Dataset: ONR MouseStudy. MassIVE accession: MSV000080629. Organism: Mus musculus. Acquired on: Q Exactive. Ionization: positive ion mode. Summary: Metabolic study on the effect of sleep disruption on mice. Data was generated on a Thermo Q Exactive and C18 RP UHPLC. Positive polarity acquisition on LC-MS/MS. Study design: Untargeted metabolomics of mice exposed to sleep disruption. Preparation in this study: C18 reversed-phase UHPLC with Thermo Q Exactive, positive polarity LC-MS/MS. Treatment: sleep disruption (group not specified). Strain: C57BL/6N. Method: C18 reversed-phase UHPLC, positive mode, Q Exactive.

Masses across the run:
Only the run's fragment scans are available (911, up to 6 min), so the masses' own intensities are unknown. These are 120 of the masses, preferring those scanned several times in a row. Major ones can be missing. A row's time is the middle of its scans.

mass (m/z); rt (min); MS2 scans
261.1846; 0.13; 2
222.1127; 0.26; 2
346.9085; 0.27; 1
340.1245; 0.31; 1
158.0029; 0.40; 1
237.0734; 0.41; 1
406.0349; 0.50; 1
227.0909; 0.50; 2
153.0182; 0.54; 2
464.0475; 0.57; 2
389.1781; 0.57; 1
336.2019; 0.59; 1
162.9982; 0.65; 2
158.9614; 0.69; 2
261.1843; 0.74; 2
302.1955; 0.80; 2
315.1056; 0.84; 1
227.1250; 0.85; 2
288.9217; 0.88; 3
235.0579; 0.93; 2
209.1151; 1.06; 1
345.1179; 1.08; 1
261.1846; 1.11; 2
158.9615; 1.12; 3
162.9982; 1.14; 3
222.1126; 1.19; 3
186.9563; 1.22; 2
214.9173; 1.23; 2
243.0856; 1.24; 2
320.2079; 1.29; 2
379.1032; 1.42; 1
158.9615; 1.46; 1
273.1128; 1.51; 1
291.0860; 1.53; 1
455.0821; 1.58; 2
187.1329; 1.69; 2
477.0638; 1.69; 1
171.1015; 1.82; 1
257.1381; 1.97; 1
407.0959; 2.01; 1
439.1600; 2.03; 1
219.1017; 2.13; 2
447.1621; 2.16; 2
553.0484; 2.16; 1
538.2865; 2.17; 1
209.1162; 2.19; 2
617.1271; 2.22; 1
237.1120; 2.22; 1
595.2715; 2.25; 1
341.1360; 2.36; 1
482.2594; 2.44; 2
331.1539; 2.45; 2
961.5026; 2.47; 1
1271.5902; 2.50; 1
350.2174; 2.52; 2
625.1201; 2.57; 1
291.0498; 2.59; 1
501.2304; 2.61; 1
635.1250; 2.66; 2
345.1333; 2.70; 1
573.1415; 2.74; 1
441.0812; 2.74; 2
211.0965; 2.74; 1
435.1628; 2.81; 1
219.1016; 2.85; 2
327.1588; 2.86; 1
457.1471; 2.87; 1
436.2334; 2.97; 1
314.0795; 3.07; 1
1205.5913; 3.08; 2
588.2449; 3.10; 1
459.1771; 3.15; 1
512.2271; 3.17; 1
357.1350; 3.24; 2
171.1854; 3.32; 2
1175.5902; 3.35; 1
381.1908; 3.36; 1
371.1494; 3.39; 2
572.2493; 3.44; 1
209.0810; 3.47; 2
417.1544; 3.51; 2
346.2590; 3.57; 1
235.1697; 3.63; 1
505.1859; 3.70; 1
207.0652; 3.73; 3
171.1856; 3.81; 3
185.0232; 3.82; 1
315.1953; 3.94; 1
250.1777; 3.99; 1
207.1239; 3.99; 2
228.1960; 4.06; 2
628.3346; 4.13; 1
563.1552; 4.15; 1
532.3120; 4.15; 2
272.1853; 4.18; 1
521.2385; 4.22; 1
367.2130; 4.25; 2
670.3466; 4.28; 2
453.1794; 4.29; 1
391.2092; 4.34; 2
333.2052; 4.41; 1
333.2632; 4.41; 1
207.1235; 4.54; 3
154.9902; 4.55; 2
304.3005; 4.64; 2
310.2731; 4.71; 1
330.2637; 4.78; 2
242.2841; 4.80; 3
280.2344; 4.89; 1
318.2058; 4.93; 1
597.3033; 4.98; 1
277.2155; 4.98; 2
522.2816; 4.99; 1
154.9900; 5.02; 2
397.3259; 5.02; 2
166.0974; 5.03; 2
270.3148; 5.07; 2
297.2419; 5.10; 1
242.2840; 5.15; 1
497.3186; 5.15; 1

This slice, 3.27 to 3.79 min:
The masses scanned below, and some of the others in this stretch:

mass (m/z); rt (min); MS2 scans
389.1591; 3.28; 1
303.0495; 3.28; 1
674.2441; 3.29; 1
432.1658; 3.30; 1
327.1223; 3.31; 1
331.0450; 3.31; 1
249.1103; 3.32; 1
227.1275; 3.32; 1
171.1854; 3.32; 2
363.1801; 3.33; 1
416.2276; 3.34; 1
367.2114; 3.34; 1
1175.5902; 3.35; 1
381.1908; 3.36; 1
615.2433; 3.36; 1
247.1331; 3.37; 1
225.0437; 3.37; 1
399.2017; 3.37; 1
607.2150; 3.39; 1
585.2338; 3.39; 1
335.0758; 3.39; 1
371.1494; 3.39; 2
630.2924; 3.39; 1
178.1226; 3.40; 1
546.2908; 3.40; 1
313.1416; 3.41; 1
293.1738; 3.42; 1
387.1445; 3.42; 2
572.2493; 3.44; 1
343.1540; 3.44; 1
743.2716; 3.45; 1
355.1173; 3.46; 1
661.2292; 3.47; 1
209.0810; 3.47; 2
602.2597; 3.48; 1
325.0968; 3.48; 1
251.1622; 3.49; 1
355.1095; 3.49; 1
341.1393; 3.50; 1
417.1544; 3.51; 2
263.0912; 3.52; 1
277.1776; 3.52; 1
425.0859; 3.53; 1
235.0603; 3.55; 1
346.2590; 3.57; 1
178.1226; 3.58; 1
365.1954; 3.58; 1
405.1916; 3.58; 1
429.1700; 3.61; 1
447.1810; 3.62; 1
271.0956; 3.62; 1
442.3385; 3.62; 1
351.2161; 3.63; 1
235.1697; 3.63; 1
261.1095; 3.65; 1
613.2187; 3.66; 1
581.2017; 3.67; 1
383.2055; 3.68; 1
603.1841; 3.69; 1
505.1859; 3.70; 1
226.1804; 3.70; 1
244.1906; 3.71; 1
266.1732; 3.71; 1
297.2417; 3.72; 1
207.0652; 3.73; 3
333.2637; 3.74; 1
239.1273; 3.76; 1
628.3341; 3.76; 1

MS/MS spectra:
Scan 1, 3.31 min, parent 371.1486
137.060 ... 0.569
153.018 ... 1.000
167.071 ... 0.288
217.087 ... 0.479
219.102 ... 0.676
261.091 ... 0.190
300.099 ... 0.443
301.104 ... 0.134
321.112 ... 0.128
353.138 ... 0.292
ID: The ion is C21H23O6+. (p = 1.00).
Peak formulas, by exact mass: 353.138 C21H21O5+ | 321.112 C20H17O4+ | 300.099 C17H16O5+• | 261.091 C18H13O2+ | 219.102 C13H15O3+ | 217.087 C13H13O3+ | 167.071 C9H11O3+ | 153.018 C7H5O4+ | 137.060 C8H9O2+

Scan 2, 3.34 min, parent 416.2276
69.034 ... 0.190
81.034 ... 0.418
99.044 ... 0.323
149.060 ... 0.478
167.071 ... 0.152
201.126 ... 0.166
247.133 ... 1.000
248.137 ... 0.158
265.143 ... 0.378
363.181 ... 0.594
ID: Tentative composition C20H34NO8+. (p = 0.59). Likely class: Prenol lipids.
Peak formulas, by exact mass: 363.181 C20H27O6+ | 265.143 C15H21O4+ | 201.126 C14H17O+ | 167.071 C9H11O3+ | 149.060 C9H9O2+ | 99.044 C5H7O2+ | 81.034 C5H5O+ | 69.034 C4H5O+

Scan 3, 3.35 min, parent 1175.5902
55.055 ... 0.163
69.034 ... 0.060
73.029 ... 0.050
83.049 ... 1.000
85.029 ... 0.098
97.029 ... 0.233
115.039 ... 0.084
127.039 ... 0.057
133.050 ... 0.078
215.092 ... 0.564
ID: Low-mass fragments fit 127.039 C6H7O3+, 115.039 C5H7O3+, 97.029 C5H5O2+, 85.029 C4H5O2+, 83.049 C5H7O+, 73.029 C3H5O2+, 69.034 C4H5O+, 55.055 C4H7+.

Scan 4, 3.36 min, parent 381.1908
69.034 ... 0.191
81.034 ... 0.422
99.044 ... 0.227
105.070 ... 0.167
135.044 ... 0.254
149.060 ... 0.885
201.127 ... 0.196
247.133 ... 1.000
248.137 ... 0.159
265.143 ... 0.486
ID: Ion C20H29O7+, likely [M+H]+ of C20H28O7; structure open. (p = 0.84).
Peak formulas, by exact mass: 265.143 C15H21O4+ | 247.133 C15H19O3+ | 201.127 C14H17O+ | 149.060 C9H9O2+ | 135.044 C8H7O2+ | 105.070 C8H9+ | 99.044 C5H7O2+ | 81.034 C5H5O+ | 69.034 C4H5O+

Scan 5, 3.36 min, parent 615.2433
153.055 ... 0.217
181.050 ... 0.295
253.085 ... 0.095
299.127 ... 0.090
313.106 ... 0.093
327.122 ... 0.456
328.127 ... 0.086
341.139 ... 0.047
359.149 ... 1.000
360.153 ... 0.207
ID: Tentative composition C32H39O12+. (p = 0.71).
Peak formulas, by exact mass: 359.149 C20H23O6+ | 341.139 C20H21O5+ | 327.122 C19H19O5+ | 313.106 C18H17O5+ | 299.127 C18H19O4+ | 253.085 C16H13O3+ | 181.050 C9H9O4+ | 153.055 C8H9O3+

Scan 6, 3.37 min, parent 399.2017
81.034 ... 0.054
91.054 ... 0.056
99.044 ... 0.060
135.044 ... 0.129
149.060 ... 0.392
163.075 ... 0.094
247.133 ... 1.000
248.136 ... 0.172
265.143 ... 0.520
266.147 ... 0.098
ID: Tentative composition C20H31O8+. (p = 0.59).
Peak formulas, by exact mass: 265.143 C15H21O4+ | 247.133 C15H19O3+ | 163.075 C10H11O2+ | 149.060 C9H9O2+ | 135.044 C8H7O2+ | 99.044 C5H7O2+ | 91.054 C7H7+ | 81.034 C5H5O+

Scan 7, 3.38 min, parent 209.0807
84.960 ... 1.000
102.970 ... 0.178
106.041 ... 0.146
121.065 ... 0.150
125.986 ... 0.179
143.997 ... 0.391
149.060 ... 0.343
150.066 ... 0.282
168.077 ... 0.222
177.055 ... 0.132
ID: The ion is C11H13O4+. Much of the strong signal is not assigned to this ion.

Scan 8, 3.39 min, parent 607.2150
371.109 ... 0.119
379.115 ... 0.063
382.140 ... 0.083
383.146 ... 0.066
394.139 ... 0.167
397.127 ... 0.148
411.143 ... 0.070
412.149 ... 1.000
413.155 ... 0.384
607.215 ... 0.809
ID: Ion C31H36NaO11+, likely [M+Na]+ of C31H36O11; structure open. (p = 0.98). Likely class: 2-arylbenzofuran flavonoids.
Peak formulas, by exact mass: 607.215 precursor | 383.146 C20H24NaO6+ | 379.115 C20H20NaO6+ | 371.109 C18H20NaO7+

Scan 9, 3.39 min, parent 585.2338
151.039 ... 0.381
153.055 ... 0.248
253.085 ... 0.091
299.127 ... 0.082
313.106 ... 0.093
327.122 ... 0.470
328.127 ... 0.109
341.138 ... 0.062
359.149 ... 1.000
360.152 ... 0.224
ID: Appears at about the same time as scan 8, and the two masses fit one molecule, C31H36O11, as [M+Na]+ there and [M+H]+ here. That would make the ion C31H37O11+.
Structure candidates for C31H36O11 [M+H]+, most likely first: COc1cc(C(=O)C(CO)Oc2c(OC)cc(C3Oc4c(OC)cc(CCCO)cc4C3CO)cc2OC)ccc1O (in silico): 0.17 | COC1=CC2(C=C(OC)C1=O)C(CO)C(c1ccc(O)c(OC)c1)OC2C(CO)Oc1ccc(C=CCO)cc1OC: 0.03 | not listed: 0.80
Peak formulas, by exact mass: 359.149 C20H23O6+ | 341.138 C20H21O5+ | 327.122 C19H19O5+ | 313.106 C18H17O5+ | 299.127 C18H19O4+ | 253.085 C16H13O3+ | 153.055 C8H9O3+ | 151.039 C8H7O3+

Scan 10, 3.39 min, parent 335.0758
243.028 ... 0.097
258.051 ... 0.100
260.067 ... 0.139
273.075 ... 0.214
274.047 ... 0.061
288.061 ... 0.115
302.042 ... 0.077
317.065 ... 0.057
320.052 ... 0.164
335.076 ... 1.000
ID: Ion C16H15O8+, likely [M+H]+ of C16H14O8; structure open. (p = 0.95).
Peak formulas, by exact mass: 335.076 precursor | 320.052 C15H12O8+• | 317.065 C16H13O7+ | 302.042 C15H10O7+• | 274.047 C14H10O6+• | 273.075 C15H13O5+ | 260.067 C14H12O5+• | 243.028 C13H7O5+

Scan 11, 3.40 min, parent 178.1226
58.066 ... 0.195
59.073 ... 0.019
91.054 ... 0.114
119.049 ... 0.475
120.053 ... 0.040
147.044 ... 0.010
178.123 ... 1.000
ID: The ion is C11H16NO+. (p = 1.00). Likely class: Benzene and substituted derivatives.
Structure candidates for C11H16NO [M]+, most likely first: (3-formylphenyl)methyl-trimethylazanium, C[N+](C)(C)Cc1cccc(C=O)c1: 0.34 | (2-formylphenyl)methyl-trimethylazanium, C[N+](C)(C)Cc1ccccc1C=O: 0.27 | trimethyl(phenacyl)azanium, C[N+](C)(C)CC(=O)c1ccccc1: 0.16 | (4-formylphenyl)methyl-trimethylazanium, C[N+](C)(C)Cc1ccc(C=O)cc1: 0.04 | not listed: 0.19
Peak formulas, by exact mass: 178.123 precursor | 119.049 C8H7O+ | 91.054 C7H7+ | 58.066 C3H8N+

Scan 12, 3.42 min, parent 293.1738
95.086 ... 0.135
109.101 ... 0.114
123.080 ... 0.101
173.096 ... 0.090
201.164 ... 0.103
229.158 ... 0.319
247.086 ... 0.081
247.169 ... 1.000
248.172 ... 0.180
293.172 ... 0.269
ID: Ion C17H25O4+, likely [M+H]+ of C17H24O4; structure open. (p = 0.96).
Structure candidates for C17H24O4 [M+H]+, most likely first: Aquilarabietic acid K, CC1(C(=O)O)CCCC2(C)C3CCC(=O)CC3C(=O)CC12: 0.40 | CC1(C(=O)O)CCCC2(C)C1CCC13OC1C(=O)CCC23: 0.06 | CC1(C(=O)O)CCCC2(C)C1CCC1=CC(=O)CCC12O: 0.05 | not listed: 0.49
Peak formulas, by exact mass: 293.172 precursor | 247.169 C16H23O2+ | 229.158 C16H21O+ | 201.164 C15H21+ | 173.096 C12H13O+ | 123.080 C8H11O+ | 109.101 C8H13+ | 95.086 C7H11+

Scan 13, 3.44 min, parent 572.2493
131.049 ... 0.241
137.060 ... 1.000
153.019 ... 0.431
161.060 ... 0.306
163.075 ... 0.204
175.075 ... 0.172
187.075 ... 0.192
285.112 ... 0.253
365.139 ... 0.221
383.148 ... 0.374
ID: Ion C30H38NO10+, likely [M+NH4]+ of C30H34O10; structure open. (p = 0.96).
Peak formulas, by exact mass: 383.148 C22H23O6+ | 365.139 C22H21O5+ | 285.112 C17H17O4+ | 187.075 C12H11O2+ | 175.075 C11H11O2+ | 163.075 C10H11O2+ | 161.060 C10H9O2+ | 153.019 C7H5O4+ | 137.060 C8H9O2+ | 131.049 C9H7O+

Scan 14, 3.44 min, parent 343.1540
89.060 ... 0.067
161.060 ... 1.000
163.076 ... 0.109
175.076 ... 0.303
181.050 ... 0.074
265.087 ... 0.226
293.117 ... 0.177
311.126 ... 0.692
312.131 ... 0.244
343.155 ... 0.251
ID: The ion is C20H23O5+. (p = 1.00).
Peak formulas, by exact mass: 343.155 precursor | 311.126 C19H19O4+ | 293.117 C19H17O3+ | 265.087 C17H13O3+ | 181.050 C9H9O4+ | 175.076 C11H11O2+ | 163.076 C10H11O2+ | 161.060 C10H9O2+

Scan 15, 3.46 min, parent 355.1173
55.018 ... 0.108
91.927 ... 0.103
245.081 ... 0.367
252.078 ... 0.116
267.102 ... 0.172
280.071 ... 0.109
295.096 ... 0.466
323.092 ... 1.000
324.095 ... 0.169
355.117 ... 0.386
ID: The ion is C20H19O6+. (p = 0.97).
Peak formulas, by exact mass: 355.117 precursor | 323.092 C19H15O5+ | 295.096 C18H15O4+ | 267.102 C17H15O3+ | 252.078 C16H12O3+• | 245.081 C14H13O4+ | 55.018 C3H3O+

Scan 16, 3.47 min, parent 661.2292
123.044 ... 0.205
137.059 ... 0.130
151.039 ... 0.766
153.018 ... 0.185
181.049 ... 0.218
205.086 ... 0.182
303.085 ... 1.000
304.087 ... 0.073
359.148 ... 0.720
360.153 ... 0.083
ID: Tentative composition C36H37O12+. (p = 0.72).
Peak formulas, by exact mass: 359.148 C20H23O6+ | 303.085 C16H15O6+ | 205.086 C12H13O3+ | 181.049 C9H9O4+ | 153.018 C7H5O4+ | 151.039 C8H7O3+ | 137.059 C8H9O2+ | 123.044 C7H7O2+

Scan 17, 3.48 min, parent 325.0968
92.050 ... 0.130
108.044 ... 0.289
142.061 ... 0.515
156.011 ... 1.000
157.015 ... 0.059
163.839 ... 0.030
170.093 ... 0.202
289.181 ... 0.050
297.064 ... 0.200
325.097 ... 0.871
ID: Ion C13H17N4O4S+, likely [M+H]+ of C13H16N4O4S; structure open. (p = 0.99). Likely class: Benzene and substituted derivatives.
Structure candidates for C13H16N4O4S [M+H]+, most likely first: CCOc1nc(NS(=O)(=O)c2ccc(N)cc2)cc(OC)n1 (in silico): 0.09 | CCOc1cc(NS(=O)(=O)c2ccc(N)cc2)nc(OC)n1 (in silico): 0.05 | CCOc1cc(OC)nc(NS(=O)(=O)c2ccc(N)cc2)n1 (in silico): 0.03 | not listed: 0.83
Peak formulas, by exact mass: 325.097 precursor | 297.064 C11H13N4O4S+ | 170.093 C7H12N3O2+ | 156.011 C6H6NO2S+ | 142.061 C5H8N3O2+ | 108.044 C6H6NO+ | 92.050 C6H6N+

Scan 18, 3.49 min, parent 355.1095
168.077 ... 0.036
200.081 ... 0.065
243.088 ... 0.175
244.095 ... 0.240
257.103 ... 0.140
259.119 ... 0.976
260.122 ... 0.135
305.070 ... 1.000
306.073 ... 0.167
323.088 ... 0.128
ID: Ion C14H19N4O5S+, likely [M+H]+ of C14H18N4O5S; structure open. (p = 0.97).
Peak formulas, by exact mass: 305.070 C13H13N4O3S+ | 259.119 C13H15N4O2+ | 257.103 C13H13N4O2+ | 244.095 C12H12N4O2+• | 243.088 C12H11N4O2+ | 200.081 C11H10N3O+

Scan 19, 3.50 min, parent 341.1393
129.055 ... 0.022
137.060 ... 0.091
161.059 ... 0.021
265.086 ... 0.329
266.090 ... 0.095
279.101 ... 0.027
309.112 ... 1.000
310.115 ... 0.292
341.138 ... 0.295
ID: The ion is C20H21O5+. (p = 0.98).
Peak formulas, by exact mass: 341.138 precursor | 309.112 C19H17O4+ | 265.086 C17H13O3+ | 137.060 C8H9O2+

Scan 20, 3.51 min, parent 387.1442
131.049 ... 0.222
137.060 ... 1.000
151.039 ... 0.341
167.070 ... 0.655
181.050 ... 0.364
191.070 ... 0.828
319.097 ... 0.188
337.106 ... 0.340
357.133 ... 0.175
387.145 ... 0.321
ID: The ion is C21H23O7+. (p = 1.00).
Peak formulas, by exact mass: 387.145 precursor | 357.133 C20H21O6+ | 337.106 C20H17O5+ | 319.097 C20H15O4+ | 191.070 C11H11O3+ | 181.050 C9H9O4+ | 167.070 C9H11O3+ | 151.039 C8H7O3+ | 137.060 C8H9O2+ | 131.049 C9H7O+

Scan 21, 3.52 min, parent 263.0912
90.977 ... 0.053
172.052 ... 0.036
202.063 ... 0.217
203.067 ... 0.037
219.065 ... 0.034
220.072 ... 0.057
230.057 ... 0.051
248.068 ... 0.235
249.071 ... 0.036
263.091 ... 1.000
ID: The ion is C14H15O5+. (p = 0.99).
Peak formulas, by exact mass: 263.091 precursor | 248.068 C13H12O5+• | 230.057 C13H10O4+• | 220.072 C12H12O4+• | 219.065 C12H11O4+ | 202.063 C12H10O3+• | 172.052 C11H8O2+•

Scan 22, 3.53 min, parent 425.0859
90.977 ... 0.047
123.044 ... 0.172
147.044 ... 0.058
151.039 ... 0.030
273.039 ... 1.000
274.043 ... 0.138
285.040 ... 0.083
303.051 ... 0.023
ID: [M+H]+ of C22H16O9; a weak lead is O=c1oc2cc(O)c3c(c2c2cc(O)c(O)cc12)OC(c1ccc(O)c(O)c1)C(O)C3 or something close to it. (p = 0.50).
Structure candidates for C22H16O9 [M+H]+, most likely first: O=c1oc2cc(O)c3c(c2c2cc(O)c(O)cc12)OC(c1ccc(O)c(O)c1)C(O)C3: 0.35 | not listed: 0.65
Peak formulas, by exact mass: 285.040 C15H9O6+ | 273.039 C14H9O6+ | 147.044 C9H7O2+ | 123.044 C7H7O2+

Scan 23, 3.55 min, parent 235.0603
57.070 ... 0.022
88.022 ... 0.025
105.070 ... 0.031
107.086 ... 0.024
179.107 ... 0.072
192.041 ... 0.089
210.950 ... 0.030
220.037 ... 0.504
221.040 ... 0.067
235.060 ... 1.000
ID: Tentative composition C12H11O5+. (p = 0.84).
Structure candidates for C12H10O5 [M+H]+, most likely first: 8-methoxy-6-methyl-4-oxochromene-2-carboxylic acid, COc1cc(C)cc2c(=O)cc(C(=O)O)oc12: 0.08 | 8-hydroxy-5,6-dimethoxynaphthalene-1,4-dione, COc1cc(O)c2c(c1OC)C(=O)C=CC2=O: 0.07 | 7-hydroxy-5-methoxy-2-methyl-4-oxochromene-3-carbaldehyde, COc1cc(O)cc2oc(C)c(C=O)c(=O)c12: 0.04 | 5-hydroxy-6,7-dimethoxynaphthalene-1,4-dione, COc1cc2c(c(O)c1OC)C(=O)C=CC2=O: 0.03 | not listed: 0.78
Peak formulas, by exact mass: 235.060 precursor | 220.037 C11H8O5+• | 192.041 C10H8O4+• | 105.070 C8H9+

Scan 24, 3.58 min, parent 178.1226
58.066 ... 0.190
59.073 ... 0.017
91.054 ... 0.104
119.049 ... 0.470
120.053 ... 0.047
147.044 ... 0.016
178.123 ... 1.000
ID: The ion is C11H16NO+. (p = 1.00). Likely class: Benzene and substituted derivatives.
Structure candidates for C11H16NO [M]+, most likely first: (3-formylphenyl)methyl-trimethylazanium, C[N+](C)(C)Cc1cccc(C=O)c1: 0.34 | (2-formylphenyl)methyl-trimethylazanium, C[N+](C)(C)Cc1ccccc1C=O: 0.27 | trimethyl(phenacyl)azanium, C[N+](C)(C)CC(=O)c1ccccc1: 0.16 | (4-formylphenyl)methyl-trimethylazanium, C[N+](C)(C)Cc1ccc(C=O)cc1: 0.04 | not listed: 0.19
Peak formulas, by exact mass: 178.123 precursor | 119.049 C8H7O+ | 91.054 C7H7+ | 58.066 C3H8N+

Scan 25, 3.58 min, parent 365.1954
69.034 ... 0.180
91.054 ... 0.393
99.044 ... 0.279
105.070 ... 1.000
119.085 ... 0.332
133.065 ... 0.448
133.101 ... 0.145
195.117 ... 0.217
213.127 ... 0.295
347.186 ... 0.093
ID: Tentative composition C20H29O6+. (p = 0.85).
Peak formulas, by exact mass: 347.186 C20H27O5+ | 213.127 C15H17O+ | 195.117 C15H15+ | 133.101 C10H13+ | 133.065 C9H9O+ | 119.085 C9H11+ | 105.070 C8H9+ | 99.044 C5H7O2+ | 91.054 C7H7+ | 69.034 C4H5O+

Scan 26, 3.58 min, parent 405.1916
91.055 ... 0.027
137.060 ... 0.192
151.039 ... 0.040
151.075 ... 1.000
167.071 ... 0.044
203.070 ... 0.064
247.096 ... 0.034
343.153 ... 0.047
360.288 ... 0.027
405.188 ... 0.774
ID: Tentative formulas, best first: C22H29O7+ 0.42.

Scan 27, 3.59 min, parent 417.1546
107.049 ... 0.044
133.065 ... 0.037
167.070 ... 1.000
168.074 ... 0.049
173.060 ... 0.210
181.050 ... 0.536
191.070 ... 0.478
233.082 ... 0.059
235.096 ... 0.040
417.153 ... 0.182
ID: The ion is C22H25O8+. (p = 1.00).
Peak formulas, by exact mass: 417.153 precursor | 235.096 C13H15O4+ | 233.082 C13H13O4+ | 191.070 C11H11O3+ | 181.050 C9H9O4+ | 173.060 C11H9O2+ | 167.070 C9H11O3+ | 107.049 C7H7O+

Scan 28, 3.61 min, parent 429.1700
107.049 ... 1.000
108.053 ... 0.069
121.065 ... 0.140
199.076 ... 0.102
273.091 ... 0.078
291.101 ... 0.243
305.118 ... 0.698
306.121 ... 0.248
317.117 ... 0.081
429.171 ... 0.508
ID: Low-mass fragments fit 121.065 C8H9O+.

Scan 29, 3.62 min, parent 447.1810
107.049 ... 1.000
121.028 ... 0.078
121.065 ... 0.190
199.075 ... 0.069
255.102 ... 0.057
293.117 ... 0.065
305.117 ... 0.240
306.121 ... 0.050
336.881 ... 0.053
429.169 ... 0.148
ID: Precursor loses H2O to 429.169. Tentative formulas, best first: C27H27O6+ 0.60; C28H23N4O2+ 0.30. Under C27H27O6+: fragments: 429.169 C27H25O5+, 305.117 C20H17O3+, 293.117 C19H17O3+, 255.102 C16H15O3+, 199.075 C13H11O2+, 121.065 C8H9O+, 121.028 C7H5O2+, 107.049 C7H7O+.

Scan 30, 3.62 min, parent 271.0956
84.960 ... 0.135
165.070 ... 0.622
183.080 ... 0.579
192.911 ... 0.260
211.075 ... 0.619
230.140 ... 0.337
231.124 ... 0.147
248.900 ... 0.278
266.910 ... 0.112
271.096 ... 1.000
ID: The ion is C16H15O4+. (p = 0.96).
Peak formulas, by exact mass: 271.096 precursor | 211.075 C14H11O2+ | 183.080 C13H11O+ | 165.070 C13H9+

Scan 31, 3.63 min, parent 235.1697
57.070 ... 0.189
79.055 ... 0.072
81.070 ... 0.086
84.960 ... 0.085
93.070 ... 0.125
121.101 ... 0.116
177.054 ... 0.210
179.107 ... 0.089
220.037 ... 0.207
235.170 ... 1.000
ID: Tentative composition C15H23O2+.

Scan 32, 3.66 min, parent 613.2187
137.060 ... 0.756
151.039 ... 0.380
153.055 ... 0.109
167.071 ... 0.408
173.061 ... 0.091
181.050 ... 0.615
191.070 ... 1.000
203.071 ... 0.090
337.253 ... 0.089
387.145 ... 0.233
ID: Tentative composition C32H35O12+. What was isolated is the M+2 isotope of that ion. (p = 0.60)

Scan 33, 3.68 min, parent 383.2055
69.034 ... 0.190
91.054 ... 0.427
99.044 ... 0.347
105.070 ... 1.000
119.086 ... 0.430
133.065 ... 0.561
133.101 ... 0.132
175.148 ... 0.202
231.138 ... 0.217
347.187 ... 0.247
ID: Tentative composition C20H31O7+. This ion alone may not settle the call. (p = 0.66).
Peak formulas, by exact mass: 347.187 C20H27O5+ | 231.138 C15H19O2+ | 175.148 C13H19+ | 133.101 C10H13+ | 133.065 C9H9O+ | 119.086 C9H11+ | 105.070 C8H9+ | 99.044 C5H7O2+ | 91.054 C7H7+ | 69.034 C4H5O+

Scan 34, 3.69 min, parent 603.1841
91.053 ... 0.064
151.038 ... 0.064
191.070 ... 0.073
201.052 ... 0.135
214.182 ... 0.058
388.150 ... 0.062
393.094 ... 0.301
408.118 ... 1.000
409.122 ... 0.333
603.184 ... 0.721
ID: Ion C31H32NaO11+, likely [M+Na]+ of C31H32O11; structure open. This scan alone may not settle the call. (p = 0.91).
Structure candidates for C31H32O11 [M+Na]+, most likely first: COc1cc(C(=O)C(CO)Oc2c(OC)cc(C3Oc4c(OC)cc(C=CC=O)cc4C3CO)cc2OC)ccc1O (in silico): 0.15 | not listed: 0.85
Peak formulas, by exact mass: 603.184 precursor | 408.118 C21H21NaO7+• | 393.094 C20H18NaO7+ | 201.052 C10H10NaO3+ | 191.070 C11H11O3+

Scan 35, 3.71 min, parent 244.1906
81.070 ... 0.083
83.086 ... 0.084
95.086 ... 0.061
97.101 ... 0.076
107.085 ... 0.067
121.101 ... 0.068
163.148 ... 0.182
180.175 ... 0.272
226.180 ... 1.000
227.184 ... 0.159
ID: Ion C13H26NO3+, likely [M+H]+ of C13H25NO3; structure open. (p = 0.98).
Structure candidates for C13H25NO3 [M+H]+, most likely first: 13-amino-13-oxotridecanoic acid, NC(=O)CCCCCCCCCCCC(=O)O (in silico): 0.21 | not listed: 0.79
Peak formulas, by exact mass: 226.180 C13H24NO2+ | 180.175 C12H22N+ | 163.148 C12H19+ | 121.101 C9H13+ | 107.085 C8H11+ | 97.101 C7H13+ | 95.086 C7H11+ | 83.086 C6H11+ | 81.070 C6H9+

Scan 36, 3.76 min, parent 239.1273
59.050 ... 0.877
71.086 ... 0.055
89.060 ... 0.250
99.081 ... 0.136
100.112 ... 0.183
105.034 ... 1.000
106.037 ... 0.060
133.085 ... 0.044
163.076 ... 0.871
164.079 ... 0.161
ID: Ion C13H19O4+, likely [M+H]+ of C13H18O4; structure open. (p = 0.96).
Structure candidates for C13H18O4 [M+H]+, most likely first: 2-[2-(2-methoxyethoxy)ethoxy]-1-phenylethanone, COCCOCCOCC(=O)c1ccccc1: 0.14 | 1-(2-hydroxypropoxy)propan-2-yl benzoate, CC(O)COCC(C)OC(=O)c1ccccc1: 0.09 | not listed: 0.77
Peak formulas, by exact mass: 163.076 C10H11O2+ | 133.085 C6H13O3+ | 105.034 C7H5O+ | 99.081 C6H11O+ | 89.060 C4H9O2+ | 71.086 C5H11+ | 59.050 C3H7O+

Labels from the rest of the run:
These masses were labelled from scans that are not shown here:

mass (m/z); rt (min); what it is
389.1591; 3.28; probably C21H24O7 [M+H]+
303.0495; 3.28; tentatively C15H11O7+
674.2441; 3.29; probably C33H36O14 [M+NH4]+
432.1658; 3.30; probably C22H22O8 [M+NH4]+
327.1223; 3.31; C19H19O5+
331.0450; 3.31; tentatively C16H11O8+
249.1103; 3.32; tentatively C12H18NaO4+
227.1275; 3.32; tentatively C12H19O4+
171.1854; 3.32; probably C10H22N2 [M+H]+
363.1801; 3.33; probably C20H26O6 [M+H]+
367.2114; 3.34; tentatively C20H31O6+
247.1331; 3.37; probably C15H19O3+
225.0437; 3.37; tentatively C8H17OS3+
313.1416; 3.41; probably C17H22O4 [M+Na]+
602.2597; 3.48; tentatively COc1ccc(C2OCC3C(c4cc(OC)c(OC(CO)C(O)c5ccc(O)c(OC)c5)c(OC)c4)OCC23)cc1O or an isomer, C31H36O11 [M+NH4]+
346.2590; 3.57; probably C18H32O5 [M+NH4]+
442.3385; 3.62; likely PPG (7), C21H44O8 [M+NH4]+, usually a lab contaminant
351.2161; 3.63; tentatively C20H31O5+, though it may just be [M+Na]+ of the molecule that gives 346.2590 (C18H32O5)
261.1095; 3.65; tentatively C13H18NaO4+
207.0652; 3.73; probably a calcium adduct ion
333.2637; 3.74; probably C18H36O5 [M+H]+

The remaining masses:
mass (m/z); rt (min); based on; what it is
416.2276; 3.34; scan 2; tentatively C20H34NO8+
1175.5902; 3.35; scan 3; unknown
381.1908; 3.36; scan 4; probably C20H28O7 [M+H]+
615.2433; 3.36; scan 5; tentatively C32H39O12+
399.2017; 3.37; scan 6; tentatively C20H31O8+
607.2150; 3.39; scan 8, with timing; probably [M+Na]+ of the molecule that gives 585.2338 (C31H36O11)
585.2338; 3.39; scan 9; probably C31H36O11 [M+H]+
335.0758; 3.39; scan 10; probably C16H14O8 [M+H]+
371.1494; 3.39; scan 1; C21H23O6+
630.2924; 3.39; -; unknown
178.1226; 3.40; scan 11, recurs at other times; C11H16NO+ (perhaps background, or a peak's tail)
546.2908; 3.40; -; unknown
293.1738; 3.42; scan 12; probably C17H24O4 [M+H]+
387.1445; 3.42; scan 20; C21H23O7+
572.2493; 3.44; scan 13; probably C30H34O10 [M+NH4]+
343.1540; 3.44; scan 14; C20H23O5+
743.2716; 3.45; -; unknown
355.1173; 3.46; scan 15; C20H19O6+
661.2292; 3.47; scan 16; tentatively C36H37O12+
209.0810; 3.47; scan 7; probably C11H13O4+ (the spectrum may be mixed)
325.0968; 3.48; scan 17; probably C13H16N4O4S [M+H]+
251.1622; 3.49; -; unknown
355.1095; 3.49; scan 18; probably C14H18N4O5S [M+H]+
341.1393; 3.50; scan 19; C20H21O5+
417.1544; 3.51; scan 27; C22H25O8+
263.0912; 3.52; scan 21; C14H15O5+
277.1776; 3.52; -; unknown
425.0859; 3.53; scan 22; tentatively O=c1oc2cc(O)c3c(c2c2cc(O)c(O)cc12)OC(c1ccc(O)c(O)c1)C(O)C3 or an isomer, C22H16O9 [M+H]+
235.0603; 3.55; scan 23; tentatively C12H11O5+
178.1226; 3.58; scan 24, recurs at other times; C11H16NO+ (perhaps background, or a peak's tail)
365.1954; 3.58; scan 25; tentatively C20H29O6+
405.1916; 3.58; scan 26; unknown
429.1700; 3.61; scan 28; unknown
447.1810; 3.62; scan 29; unknown
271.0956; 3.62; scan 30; C16H15O4+
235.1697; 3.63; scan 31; tentatively C15H23O2+
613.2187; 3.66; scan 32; perhaps an isotope peak of C32H35O12+
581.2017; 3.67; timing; probably [M+H]+ of the molecule that gives 603.1841 (C31H32O11)
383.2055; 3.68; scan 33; tentatively C20H31O7+
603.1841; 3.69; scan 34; probably C31H32O11 [M+Na]+
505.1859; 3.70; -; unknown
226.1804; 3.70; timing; probably [M+H-H2O]+ of the molecule that gives 244.1906 (C13H25NO3)
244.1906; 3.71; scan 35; probably C13H25NO3 [M+H]+
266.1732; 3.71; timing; probably [M+Na]+ of the molecule that gives 244.1906 (C13H25NO3)
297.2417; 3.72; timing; probably [M+H-2H2O]+ of the molecule that gives 333.2637 (C18H36O5)
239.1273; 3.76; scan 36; probably C13H18O4 [M+H]+
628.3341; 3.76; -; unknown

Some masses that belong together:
- At 3.39 min, 2 masses probably come from one molecule, C31H36O11: 585.2338 [M+H]+ and 607.2150 [M+Na]+.
- At 3.69 min, 2 masses probably come from one molecule, C31H32O11: 603.1841 [M+Na]+ and 581.2017 [M+H]+.
- At 3.71 min, 3 masses probably come from one molecule, C13H25NO3: 244.1906 [M+H]+, 266.1732 [M+Na]+ and 226.1804 [M+H-H2O]+.
- At 3.74 min, 2 masses probably come from one molecule, C18H36O5: 333.2637 [M+H]+ and 297.2417 [M+H-2H2O]+.